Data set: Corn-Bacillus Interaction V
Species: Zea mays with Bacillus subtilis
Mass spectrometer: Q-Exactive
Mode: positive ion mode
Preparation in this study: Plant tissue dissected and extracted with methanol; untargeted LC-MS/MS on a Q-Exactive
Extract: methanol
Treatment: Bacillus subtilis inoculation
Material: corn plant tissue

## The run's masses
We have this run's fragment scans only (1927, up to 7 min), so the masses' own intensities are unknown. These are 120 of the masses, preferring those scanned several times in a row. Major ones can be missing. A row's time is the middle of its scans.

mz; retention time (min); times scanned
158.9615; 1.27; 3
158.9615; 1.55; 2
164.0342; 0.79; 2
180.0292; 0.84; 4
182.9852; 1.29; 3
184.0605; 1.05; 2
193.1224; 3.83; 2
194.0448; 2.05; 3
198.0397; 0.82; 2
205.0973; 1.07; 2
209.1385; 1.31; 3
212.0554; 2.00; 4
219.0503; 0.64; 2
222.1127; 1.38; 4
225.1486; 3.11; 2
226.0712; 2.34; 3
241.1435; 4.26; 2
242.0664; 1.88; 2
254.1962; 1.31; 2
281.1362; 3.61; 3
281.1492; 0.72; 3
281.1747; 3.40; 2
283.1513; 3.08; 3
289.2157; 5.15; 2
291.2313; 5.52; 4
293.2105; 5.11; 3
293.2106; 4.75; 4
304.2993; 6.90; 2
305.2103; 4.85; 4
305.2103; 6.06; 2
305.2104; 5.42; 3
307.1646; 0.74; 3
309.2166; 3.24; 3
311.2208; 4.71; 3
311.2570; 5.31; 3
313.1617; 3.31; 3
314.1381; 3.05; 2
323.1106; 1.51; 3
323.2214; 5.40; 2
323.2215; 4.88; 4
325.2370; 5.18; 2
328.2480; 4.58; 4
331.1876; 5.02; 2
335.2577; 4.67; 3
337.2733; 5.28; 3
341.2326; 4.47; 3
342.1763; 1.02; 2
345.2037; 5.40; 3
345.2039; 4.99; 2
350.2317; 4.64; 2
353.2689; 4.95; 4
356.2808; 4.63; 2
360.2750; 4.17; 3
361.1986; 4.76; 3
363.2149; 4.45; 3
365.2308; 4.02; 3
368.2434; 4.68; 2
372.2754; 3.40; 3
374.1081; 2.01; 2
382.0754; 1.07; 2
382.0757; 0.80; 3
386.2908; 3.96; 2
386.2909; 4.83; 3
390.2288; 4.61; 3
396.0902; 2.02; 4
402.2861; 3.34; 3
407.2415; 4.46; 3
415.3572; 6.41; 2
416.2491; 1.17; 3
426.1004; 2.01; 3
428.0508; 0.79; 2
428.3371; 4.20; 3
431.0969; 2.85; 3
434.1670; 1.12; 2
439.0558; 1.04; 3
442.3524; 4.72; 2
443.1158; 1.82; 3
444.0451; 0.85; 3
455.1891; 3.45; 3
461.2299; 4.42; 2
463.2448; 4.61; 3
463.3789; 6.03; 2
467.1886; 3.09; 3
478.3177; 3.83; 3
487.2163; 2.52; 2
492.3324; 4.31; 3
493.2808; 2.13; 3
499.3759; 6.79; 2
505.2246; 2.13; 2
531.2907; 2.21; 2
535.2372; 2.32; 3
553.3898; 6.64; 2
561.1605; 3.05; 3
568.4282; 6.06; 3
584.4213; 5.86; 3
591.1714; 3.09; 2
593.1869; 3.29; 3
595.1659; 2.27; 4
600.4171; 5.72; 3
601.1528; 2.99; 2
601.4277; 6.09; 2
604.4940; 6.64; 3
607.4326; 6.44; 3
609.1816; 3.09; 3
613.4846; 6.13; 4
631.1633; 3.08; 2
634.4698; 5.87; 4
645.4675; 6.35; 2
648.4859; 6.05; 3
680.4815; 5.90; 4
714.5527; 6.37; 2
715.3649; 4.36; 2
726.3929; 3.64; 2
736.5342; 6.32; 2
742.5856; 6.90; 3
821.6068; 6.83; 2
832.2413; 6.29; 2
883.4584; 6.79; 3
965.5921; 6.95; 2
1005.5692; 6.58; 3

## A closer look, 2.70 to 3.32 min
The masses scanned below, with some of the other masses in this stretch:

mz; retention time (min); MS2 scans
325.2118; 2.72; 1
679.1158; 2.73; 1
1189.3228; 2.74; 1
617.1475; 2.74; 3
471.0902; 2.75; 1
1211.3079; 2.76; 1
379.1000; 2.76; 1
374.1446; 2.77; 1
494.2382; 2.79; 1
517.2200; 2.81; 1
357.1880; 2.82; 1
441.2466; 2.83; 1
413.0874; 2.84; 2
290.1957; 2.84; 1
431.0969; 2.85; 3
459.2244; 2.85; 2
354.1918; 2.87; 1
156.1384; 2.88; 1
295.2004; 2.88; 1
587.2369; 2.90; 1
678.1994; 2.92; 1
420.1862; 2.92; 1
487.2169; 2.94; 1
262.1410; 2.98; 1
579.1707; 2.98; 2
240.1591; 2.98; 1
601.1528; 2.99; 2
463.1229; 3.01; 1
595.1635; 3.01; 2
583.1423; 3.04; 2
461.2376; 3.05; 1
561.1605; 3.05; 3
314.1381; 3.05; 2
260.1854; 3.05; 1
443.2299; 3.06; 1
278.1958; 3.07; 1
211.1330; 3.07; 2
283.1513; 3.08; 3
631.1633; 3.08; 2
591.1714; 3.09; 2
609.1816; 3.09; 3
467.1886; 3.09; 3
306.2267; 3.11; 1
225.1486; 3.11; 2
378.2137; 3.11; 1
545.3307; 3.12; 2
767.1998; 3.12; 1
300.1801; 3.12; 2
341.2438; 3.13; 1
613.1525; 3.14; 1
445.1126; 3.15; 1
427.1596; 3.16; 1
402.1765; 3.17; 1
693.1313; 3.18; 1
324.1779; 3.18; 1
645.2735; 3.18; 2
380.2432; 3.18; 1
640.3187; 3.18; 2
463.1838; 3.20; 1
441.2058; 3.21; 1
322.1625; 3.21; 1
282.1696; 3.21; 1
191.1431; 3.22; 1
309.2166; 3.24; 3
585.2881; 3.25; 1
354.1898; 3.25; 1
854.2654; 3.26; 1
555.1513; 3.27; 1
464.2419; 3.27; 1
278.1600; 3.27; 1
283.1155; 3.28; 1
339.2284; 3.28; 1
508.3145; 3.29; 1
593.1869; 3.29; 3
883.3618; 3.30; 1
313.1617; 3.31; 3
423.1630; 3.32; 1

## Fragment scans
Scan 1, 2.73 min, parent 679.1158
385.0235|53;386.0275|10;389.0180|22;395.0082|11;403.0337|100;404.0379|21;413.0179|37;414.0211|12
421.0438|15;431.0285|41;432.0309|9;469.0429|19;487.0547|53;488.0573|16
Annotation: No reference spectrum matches. No formula scored well.

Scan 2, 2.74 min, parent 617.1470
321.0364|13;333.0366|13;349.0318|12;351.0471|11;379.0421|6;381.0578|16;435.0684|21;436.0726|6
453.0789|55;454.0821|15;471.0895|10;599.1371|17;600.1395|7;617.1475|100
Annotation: [M+Na]+ of C27H30O15; probably 2''-O-rhamnosylisoorietin, CC1OC(OC2C(c3c(O)cc4oc(-c5ccc(O)c(O)c5)cc(=O)c4c3O)OC(CO)C(O)C2O)C(O)C(O)C1O or a near isomer.
Ranked candidates for C27H30O15 [M+Na]+: 2''-O-rhamnosylisoorietin, CC1OC(OC2C(c3c(O)cc4oc(-c5ccc(O)c(O)c5)cc(=O)c4c3O)OC(CO)C(O)C2O)C(O)C(O)C1O 0.33; Orientin 2''-O-rhamnoside, CC1OC(OC2C(c3c(O)cc(O)c4c(=O)cc(-c5ccc(O)c(O)c5)oc34)OC(CO)C(O)C2O)C(O)C(O)C1O 0.04; something else 0.63
Peak assignments: 321.0364 C16H10NaO6+; 333.0366 C17H10NaO6+; 349.0318 C17H10NaO7+; 351.0471 C17H12NaO7+; 379.0421 C18H12NaO8+; 381.0578 C18H14NaO8+; 435.0684 C21H16NaO9+; 453.0789 C21H18NaO10+; 471.0895 C21H20NaO11+; 599.1371 C27H28NaO14+ (loss of H2O); 617.1475 C27H30NaO15+ (precursor)

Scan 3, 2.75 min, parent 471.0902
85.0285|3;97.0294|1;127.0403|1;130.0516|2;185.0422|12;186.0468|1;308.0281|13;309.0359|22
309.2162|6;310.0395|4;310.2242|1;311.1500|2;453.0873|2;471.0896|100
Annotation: [M+Na]+ of C21H20O11; probably Kaempferol-3-O-glucoside, O=c1c(OC2OC(CO)C(O)C(O)C2O)c(-c2ccc(O)cc2)oc2cc(O)cc(O)c12 or a near isomer. Likely class: Flavonoids.
Peak assignments: 85.0285 C4H5O2+; 185.0422 C6H10NaO5+; 308.0281 C15H9NaO6+•; 309.0359 C15H10NaO6+; 471.0896 C21H20NaO11+ (precursor)

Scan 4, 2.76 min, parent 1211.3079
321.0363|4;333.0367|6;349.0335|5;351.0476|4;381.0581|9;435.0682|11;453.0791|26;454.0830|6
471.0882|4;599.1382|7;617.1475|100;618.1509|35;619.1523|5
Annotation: Comes out with scan 2, and the two masses fit one molecule, C27H30O15, as [M+Na]+ there and [2M+Na]+ here. The ion is then C54H60NaO30+.

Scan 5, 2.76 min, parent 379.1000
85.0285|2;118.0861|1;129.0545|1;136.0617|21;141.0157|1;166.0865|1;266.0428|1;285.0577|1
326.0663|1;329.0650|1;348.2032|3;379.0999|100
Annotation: Ion formula probably C16H20NaO9+. Another ion of the same compound would help confirm this.

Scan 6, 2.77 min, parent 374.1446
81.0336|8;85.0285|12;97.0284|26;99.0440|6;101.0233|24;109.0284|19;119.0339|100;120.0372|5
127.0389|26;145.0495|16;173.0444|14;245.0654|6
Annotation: Likely formula C16H20O9 ([M+NH4]+, ion C16H24NO9+).
Ranked candidates for C16H20O9 [M+NH4]+: COC(=O)CC(=O)OCC1OC(Oc2ccccc2)C(O)C(O)C1O (in silico) 0.16; something else 0.84
Peak assignments: 81.0336 C5H5O+; 85.0285 C4H5O2+; 97.0284 C5H5O2+; 99.0440 C5H7O2+; 101.0233 C4H5O3+; 109.0284 C6H5O2+; 119.0339 C4H7O4+; 127.0389 C6H7O3+; 145.0495 C6H9O4+; 173.0444 C7H9O5+; 245.0654 C10H13O7+

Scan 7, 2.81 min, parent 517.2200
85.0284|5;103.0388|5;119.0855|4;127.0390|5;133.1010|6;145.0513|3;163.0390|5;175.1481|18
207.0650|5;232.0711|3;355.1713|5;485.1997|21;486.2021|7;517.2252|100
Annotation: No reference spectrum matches. No formula scored well. Small ions: 119.0855 C9H11+, 103.0388 C4H7O3+, 85.0284 C4H5O2+.

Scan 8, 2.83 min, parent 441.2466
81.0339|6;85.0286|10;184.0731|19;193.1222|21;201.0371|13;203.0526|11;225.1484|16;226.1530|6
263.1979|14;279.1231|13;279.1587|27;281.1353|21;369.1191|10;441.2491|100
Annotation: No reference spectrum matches. No formula scored well. Small ions: 85.0286 C4H5O2+, 81.0339 C5H5O+.

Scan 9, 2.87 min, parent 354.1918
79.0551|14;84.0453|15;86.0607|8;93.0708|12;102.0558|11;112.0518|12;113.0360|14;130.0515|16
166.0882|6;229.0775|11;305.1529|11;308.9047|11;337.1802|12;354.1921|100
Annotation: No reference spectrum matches. No formula scored well. Small ions: 102.0558 C4H8NO2+, 93.0708 C7H9+, 86.0607 C4H8NO+, 84.0453 C4H6NO+, 79.0551 C6H7+. Often a marker: 84.0453 (glutamate or glutamine fragment); isomers are possible.

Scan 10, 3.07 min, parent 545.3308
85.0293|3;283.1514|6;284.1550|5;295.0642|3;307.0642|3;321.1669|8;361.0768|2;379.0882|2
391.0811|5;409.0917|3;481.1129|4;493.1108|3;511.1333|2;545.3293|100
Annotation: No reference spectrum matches. No formula scored well. Small ions: 85.0293 C4H5O2+.

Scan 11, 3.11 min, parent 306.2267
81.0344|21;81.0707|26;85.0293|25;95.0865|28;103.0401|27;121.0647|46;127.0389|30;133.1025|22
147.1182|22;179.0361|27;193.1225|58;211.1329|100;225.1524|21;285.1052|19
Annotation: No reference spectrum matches. Tentative formulas, best first: C15H32NO5+ 0.78. Top candidate: [M+H]+ of C15H31NO5. Under C15H32NO5+: fragment formulas: 211.1329 C12H19O3+, 193.1225 C12H17O2+, 127.0389 C6H7O3+, 121.0647 C8H9O+, 95.0865 C7H11+, 85.0293 C4H5O2+, 81.0707 C6H9+, 81.0344 C5H5O+.

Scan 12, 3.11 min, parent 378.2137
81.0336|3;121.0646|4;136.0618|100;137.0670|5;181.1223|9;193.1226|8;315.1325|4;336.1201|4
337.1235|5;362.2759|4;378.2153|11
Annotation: Ion formula probably C18H28N5O4+.
Ranked candidates for C18H27N5O4 [M+H]+: COC(=O)CCCCCCCC1OC(n2cnc3c(N)ncnc32)CC1O (in silico) 0.13; something else 0.87
Peak assignments: 136.0618 C5H6N5+; 181.1223 C11H17O2+; 193.1226 C12H17O2+; 378.2153 C18H28N5O4+ (precursor)

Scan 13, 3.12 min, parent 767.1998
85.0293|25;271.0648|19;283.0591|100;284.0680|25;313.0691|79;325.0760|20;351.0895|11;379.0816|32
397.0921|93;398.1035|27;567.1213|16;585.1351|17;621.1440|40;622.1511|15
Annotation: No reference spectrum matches. No formula scored well. Precursor loses C6H10O4 to 621.1440. Small ions: 85.0293 C4H5O2+.

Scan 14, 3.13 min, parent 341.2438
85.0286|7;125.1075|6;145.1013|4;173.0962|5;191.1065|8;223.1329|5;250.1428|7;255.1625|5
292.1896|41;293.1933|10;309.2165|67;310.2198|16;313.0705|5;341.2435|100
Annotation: Ion formula probably C18H33N2O4+. The call may need more than this one scan.
Peak assignments: 85.0286 C4H5O2+; 125.1075 C7H13N2+; 145.1013 C11H13+; 173.0962 C12H13O+; 223.1329 C13H19O3+; 292.1896 C17H26NO3+; 309.2165 C17H29N2O3+ (loss of CH4O); 341.2435 C18H33N2O4+ (precursor)

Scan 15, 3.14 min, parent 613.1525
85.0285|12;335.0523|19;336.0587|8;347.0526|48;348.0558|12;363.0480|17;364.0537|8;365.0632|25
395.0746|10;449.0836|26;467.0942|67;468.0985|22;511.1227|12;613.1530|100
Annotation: Likely formula C28H30O14 ([M+Na]+, ion C28H30NaO14+).
Peak assignments: 85.0285 C4H5O2+; 335.0523 C17H12NaO6+; 347.0526 C18H12NaO6+; 364.0537 C18H13NaO7+•; 365.0632 C18H14NaO7+; 449.0836 C22H18NaO9+; 467.0942 C22H20NaO10+; 613.1530 C28H30NaO14+ (precursor)

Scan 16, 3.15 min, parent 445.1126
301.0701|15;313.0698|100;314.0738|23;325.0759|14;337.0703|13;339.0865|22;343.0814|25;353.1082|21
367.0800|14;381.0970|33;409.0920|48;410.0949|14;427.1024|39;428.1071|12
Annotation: Likely formula C22H20O10 ([M+H]+, ion C22H21O10+). Likely class: Flavonoids.
Peak assignments: 301.0701 C16H13O6+; 313.0698 C17H13O6+; 337.0703 C19H13O6+; 339.0865 C19H15O6+; 343.0814 C18H15O7+; 367.0800 C20H15O7+ (loss of C2H6O3); 381.0970 C21H17O7+ (loss of CH2O2 + H2O); 409.0920 C22H17O8+ (loss of 2 H2O); 427.1024 C22H19O9+ (loss of H2O)

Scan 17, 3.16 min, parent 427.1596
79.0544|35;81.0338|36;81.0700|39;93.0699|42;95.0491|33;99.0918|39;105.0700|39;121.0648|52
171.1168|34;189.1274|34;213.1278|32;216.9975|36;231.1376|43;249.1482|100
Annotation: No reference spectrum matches. No formula scored well. Small ions: 171.1168 C13H15+, 105.0700 C8H9+, 99.0918 C5H11N2+, 93.0699 C7H9+, 81.0700 C6H9+, 81.0338 C5H5O+, 79.0544 C6H7+.

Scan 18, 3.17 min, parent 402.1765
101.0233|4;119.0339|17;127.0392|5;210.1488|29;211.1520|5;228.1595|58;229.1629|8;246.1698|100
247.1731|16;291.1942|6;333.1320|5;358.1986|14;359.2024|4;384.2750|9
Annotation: Ion formula probably C18H28NO9+.
Peak assignments: 119.0339 C4H7O4+; 127.0392 C6H7O3+; 210.1488 C12H20NO2+; 228.1595 C12H22NO3+; 246.1698 C12H24NO4+

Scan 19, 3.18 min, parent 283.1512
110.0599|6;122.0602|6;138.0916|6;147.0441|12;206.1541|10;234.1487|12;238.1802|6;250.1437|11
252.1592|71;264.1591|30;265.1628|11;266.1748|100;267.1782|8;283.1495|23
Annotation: Ion formula probably C13H24NaO5+. A better scan would help confirm this. Much of the strong signal is not assigned to this ion.

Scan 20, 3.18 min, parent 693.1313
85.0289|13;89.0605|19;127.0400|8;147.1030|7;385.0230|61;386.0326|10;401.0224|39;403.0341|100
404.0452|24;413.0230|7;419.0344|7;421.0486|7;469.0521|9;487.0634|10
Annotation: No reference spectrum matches. No formula scored well. Small ions: 89.0605 C4H9O2+, 85.0289 C4H5O2+. Often a marker: 89.0605 (polyethylene glycol unit); isomers are possible.

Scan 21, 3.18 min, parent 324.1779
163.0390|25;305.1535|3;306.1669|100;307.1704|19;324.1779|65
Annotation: Likely formula C15H27NO5 ([M+Na]+, ion C15H27NNaO5+).
Peak assignments: 163.0390 C9H7O3+; 306.1669 C15H25NNaO4+ (loss of H2O); 324.1779 C15H27NNaO5+ (precursor)

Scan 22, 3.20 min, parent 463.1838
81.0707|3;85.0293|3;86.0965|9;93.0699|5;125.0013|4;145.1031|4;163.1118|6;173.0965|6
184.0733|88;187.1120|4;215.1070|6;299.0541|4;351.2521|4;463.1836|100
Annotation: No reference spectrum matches. No formula scored well. Small ions: 93.0699 C7H9+, 86.0965 C5H12N+.

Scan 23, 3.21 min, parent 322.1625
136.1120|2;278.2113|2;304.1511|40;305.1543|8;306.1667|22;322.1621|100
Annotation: Ion formula probably C15H25NNaO5+.
Peak assignments: 136.1120 C9H14N+; 304.1511 C15H23NNaO4+ (loss of H2O); 322.1621 C15H25NNaO5+ (precursor)

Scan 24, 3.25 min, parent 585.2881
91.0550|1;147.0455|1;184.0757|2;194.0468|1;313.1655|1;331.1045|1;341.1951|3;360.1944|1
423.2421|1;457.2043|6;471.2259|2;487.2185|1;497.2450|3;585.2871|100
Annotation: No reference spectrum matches. No formula scored well. Small ions: 91.0550 C7H7+. Often a marker: 91.0550 (benzyl or tropylium); isomers are possible.

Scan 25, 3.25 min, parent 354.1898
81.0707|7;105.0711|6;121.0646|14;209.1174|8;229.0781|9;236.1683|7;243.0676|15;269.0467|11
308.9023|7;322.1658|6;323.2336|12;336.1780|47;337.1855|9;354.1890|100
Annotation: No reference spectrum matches. No formula scored well. Precursor loses H2O to 336.1780. Small ions: 81.0707 C6H9+.

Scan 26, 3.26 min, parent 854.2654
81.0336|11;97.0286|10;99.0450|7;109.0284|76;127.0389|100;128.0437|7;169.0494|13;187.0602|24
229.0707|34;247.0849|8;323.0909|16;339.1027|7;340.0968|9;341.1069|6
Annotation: Ion formula probably C38H48NO21+.
Peak assignments: 81.0336 C5H5O+; 97.0286 C5H5O2+; 99.0450 C5H7O2+; 109.0284 C6H5O2+; 127.0389 C6H7O3+; 169.0494 C8H9O4+; 187.0602 C8H11O5+; 229.0707 C10H13O6+; 323.0909 C19H15O5+; 339.1027 C23H15O3+; 340.0968 C22H14NO3+; 341.1069 C12H21O11+

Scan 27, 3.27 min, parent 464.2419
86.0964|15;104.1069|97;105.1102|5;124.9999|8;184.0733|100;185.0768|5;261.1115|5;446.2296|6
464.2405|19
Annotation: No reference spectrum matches. Tentative formulas, best first: C21H39NO8P+ 0.78; C26H35NNaO5+ 0.09. Top candidate: [M+H]+ of C21H38NO8P. Under C21H39NO8P+: fragments: 446.2296 C21H37NO7P+, 184.0733 C5H15NO4P+, 124.9999 C2H6O4P+, 104.1069 C5H14NO+, 86.0964 C5H12N+.

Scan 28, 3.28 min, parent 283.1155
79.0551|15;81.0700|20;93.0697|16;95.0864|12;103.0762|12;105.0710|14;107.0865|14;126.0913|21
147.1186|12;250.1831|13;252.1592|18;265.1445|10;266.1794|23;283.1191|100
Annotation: Ion formula probably C12H20NaO6+.

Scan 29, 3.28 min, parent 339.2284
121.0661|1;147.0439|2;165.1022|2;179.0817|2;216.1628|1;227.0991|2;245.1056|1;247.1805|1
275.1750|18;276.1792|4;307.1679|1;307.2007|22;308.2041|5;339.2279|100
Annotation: Ion formula probably C21H32NaO2+. Another ion of the same compound would help confirm this.

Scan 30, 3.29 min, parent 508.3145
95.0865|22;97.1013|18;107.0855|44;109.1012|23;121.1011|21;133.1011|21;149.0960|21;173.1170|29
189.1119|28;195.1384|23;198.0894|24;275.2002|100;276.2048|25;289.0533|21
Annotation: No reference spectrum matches. No formula scored well. Small ions: 109.1012 C8H13+, 107.0855 C8H11+, 97.1013 C7H13+, 95.0865 C7H11+.

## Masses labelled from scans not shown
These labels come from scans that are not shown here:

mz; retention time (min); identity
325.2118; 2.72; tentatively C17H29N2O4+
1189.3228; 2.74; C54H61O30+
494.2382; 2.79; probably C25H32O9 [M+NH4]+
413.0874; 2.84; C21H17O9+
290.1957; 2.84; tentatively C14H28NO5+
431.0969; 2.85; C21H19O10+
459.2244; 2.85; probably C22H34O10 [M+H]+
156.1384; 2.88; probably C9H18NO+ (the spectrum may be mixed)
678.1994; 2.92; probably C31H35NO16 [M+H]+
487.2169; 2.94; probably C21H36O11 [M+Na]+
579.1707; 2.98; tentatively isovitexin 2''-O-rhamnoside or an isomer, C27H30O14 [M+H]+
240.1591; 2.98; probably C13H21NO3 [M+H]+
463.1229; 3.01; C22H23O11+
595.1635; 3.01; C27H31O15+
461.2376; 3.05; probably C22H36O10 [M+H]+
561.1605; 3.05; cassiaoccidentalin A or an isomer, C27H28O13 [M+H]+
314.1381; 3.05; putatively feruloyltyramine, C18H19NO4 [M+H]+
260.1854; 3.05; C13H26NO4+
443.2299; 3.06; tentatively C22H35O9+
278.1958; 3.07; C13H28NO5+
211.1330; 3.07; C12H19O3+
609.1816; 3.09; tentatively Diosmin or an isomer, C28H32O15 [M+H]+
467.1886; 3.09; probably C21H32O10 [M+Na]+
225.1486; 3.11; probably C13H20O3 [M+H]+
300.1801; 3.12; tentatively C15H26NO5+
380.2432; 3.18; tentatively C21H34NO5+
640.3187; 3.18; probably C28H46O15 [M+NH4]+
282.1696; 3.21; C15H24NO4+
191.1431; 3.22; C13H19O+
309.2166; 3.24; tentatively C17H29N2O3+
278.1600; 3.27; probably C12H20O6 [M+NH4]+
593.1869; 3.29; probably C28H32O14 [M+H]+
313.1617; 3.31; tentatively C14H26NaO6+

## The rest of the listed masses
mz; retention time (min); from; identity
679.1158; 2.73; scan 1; not assigned
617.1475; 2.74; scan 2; likely 2''-O-rhamnosylisoorietin or an isomer, C27H30O15 [M+Na]+
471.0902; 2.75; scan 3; likely Kaempferol-3-O-glucoside or an isomer, C21H20O11 [M+Na]+
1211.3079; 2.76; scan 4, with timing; probably [2M+Na]+ of the molecule that gives 617.1475 (likely 2''-O-rhamnosylisoorietin or an isomer)
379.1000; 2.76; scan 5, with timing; probably [M+Na]+ of the molecule that gives 374.1446 (C16H20O9)
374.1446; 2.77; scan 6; probably C16H20O9 [M+NH4]+
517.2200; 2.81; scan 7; not assigned
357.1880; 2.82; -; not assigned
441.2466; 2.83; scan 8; not assigned
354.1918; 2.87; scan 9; not assigned
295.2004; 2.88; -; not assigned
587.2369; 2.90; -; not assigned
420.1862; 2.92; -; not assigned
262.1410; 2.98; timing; probably [M+Na]+ of the molecule that gives 240.1591 (C13H21NO3)
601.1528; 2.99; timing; probably [M+Na]+ of the molecule that gives 579.1707 (tentatively isovitexin 2''-O-rhamnoside or an isomer)
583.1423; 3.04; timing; probably [M+Na]+ of the molecule that gives 561.1605 (cassiaoccidentalin A or an isomer)
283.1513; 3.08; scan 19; tentatively C13H24NaO5+ (the spectrum may be mixed)
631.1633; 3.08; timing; probably [M+Na]+ of the molecule that gives 609.1816 (tentatively Diosmin or an isomer)
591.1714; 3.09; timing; probably [M+H-H2O]+ of the molecule that gives 609.1816 (tentatively Diosmin or an isomer)
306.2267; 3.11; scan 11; not assigned
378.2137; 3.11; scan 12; tentatively C18H28N5O4+
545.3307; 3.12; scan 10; not assigned
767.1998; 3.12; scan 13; not assigned
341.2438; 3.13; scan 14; tentatively C18H33N2O4+
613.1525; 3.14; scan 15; probably C28H30O14 [M+Na]+
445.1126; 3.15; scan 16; probably C22H20O10 [M+H]+
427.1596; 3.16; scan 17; not assigned
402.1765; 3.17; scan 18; tentatively C18H28NO9+
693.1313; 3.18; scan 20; not assigned
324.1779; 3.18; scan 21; probably C15H27NO5 [M+Na]+
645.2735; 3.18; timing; probably [M+Na]+ of the molecule that gives 640.3187 (C28H46O15)
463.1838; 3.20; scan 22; not assigned
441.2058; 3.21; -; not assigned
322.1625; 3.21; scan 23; tentatively C15H25NNaO5+
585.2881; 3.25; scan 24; not assigned
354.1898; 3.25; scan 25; not assigned
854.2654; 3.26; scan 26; tentatively C38H48NO21+
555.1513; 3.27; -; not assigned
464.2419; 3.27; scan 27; not assigned
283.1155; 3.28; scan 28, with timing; probably [M+Na]+ of the molecule that gives 278.1600 (C12H20O6)
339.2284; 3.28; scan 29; tentatively C21H32NaO2+
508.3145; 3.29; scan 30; not assigned
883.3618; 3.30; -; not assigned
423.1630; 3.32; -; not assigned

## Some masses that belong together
- At 2.74 min, 2 masses probably come from one molecule, likely 2''-O-rhamnosylisoorietin or an isomer (C27H30O15): 617.1475 [M+Na]+ and 1211.3079 [2M+Na]+.
- At 2.77 min, 2 masses probably come from one molecule, C16H20O9: 374.1446 [M+NH4]+ and 379.1000 [M+Na]+.
- At 2.98 min, 2 masses probably come from one molecule, tentatively isovitexin 2''-O-rhamnoside or an isomer (C27H30O14): 579.1707 [M+H]+ and 601.1528 [M+Na]+.
- At 2.98 min, 2 masses probably come from one molecule, C13H21NO3: 240.1591 [M+H]+ and 262.1410 [M+Na]+.
- At 3.05 min, 2 masses probably come from one molecule, cassiaoccidentalin A or an isomer (C27H28O13): 561.1605 [M+H]+ and 583.1423 [M+Na]+.
- At 3.09 min, 3 masses probably come from one molecule, tentatively Diosmin or an isomer (C28H32O15): 609.1816 [M+H]+, 631.1633 [M+Na]+ and 591.1714 [M+H-H2O]+.
- At 3.18 min, 2 masses probably come from one molecule, C28H46O15: 640.3187 [M+NH4]+ and 645.2735 [M+Na]+.
- At 3.27 min, 2 masses probably come from one molecule, C12H20O6: 278.1600 [M+NH4]+ and 283.1155 [M+Na]+.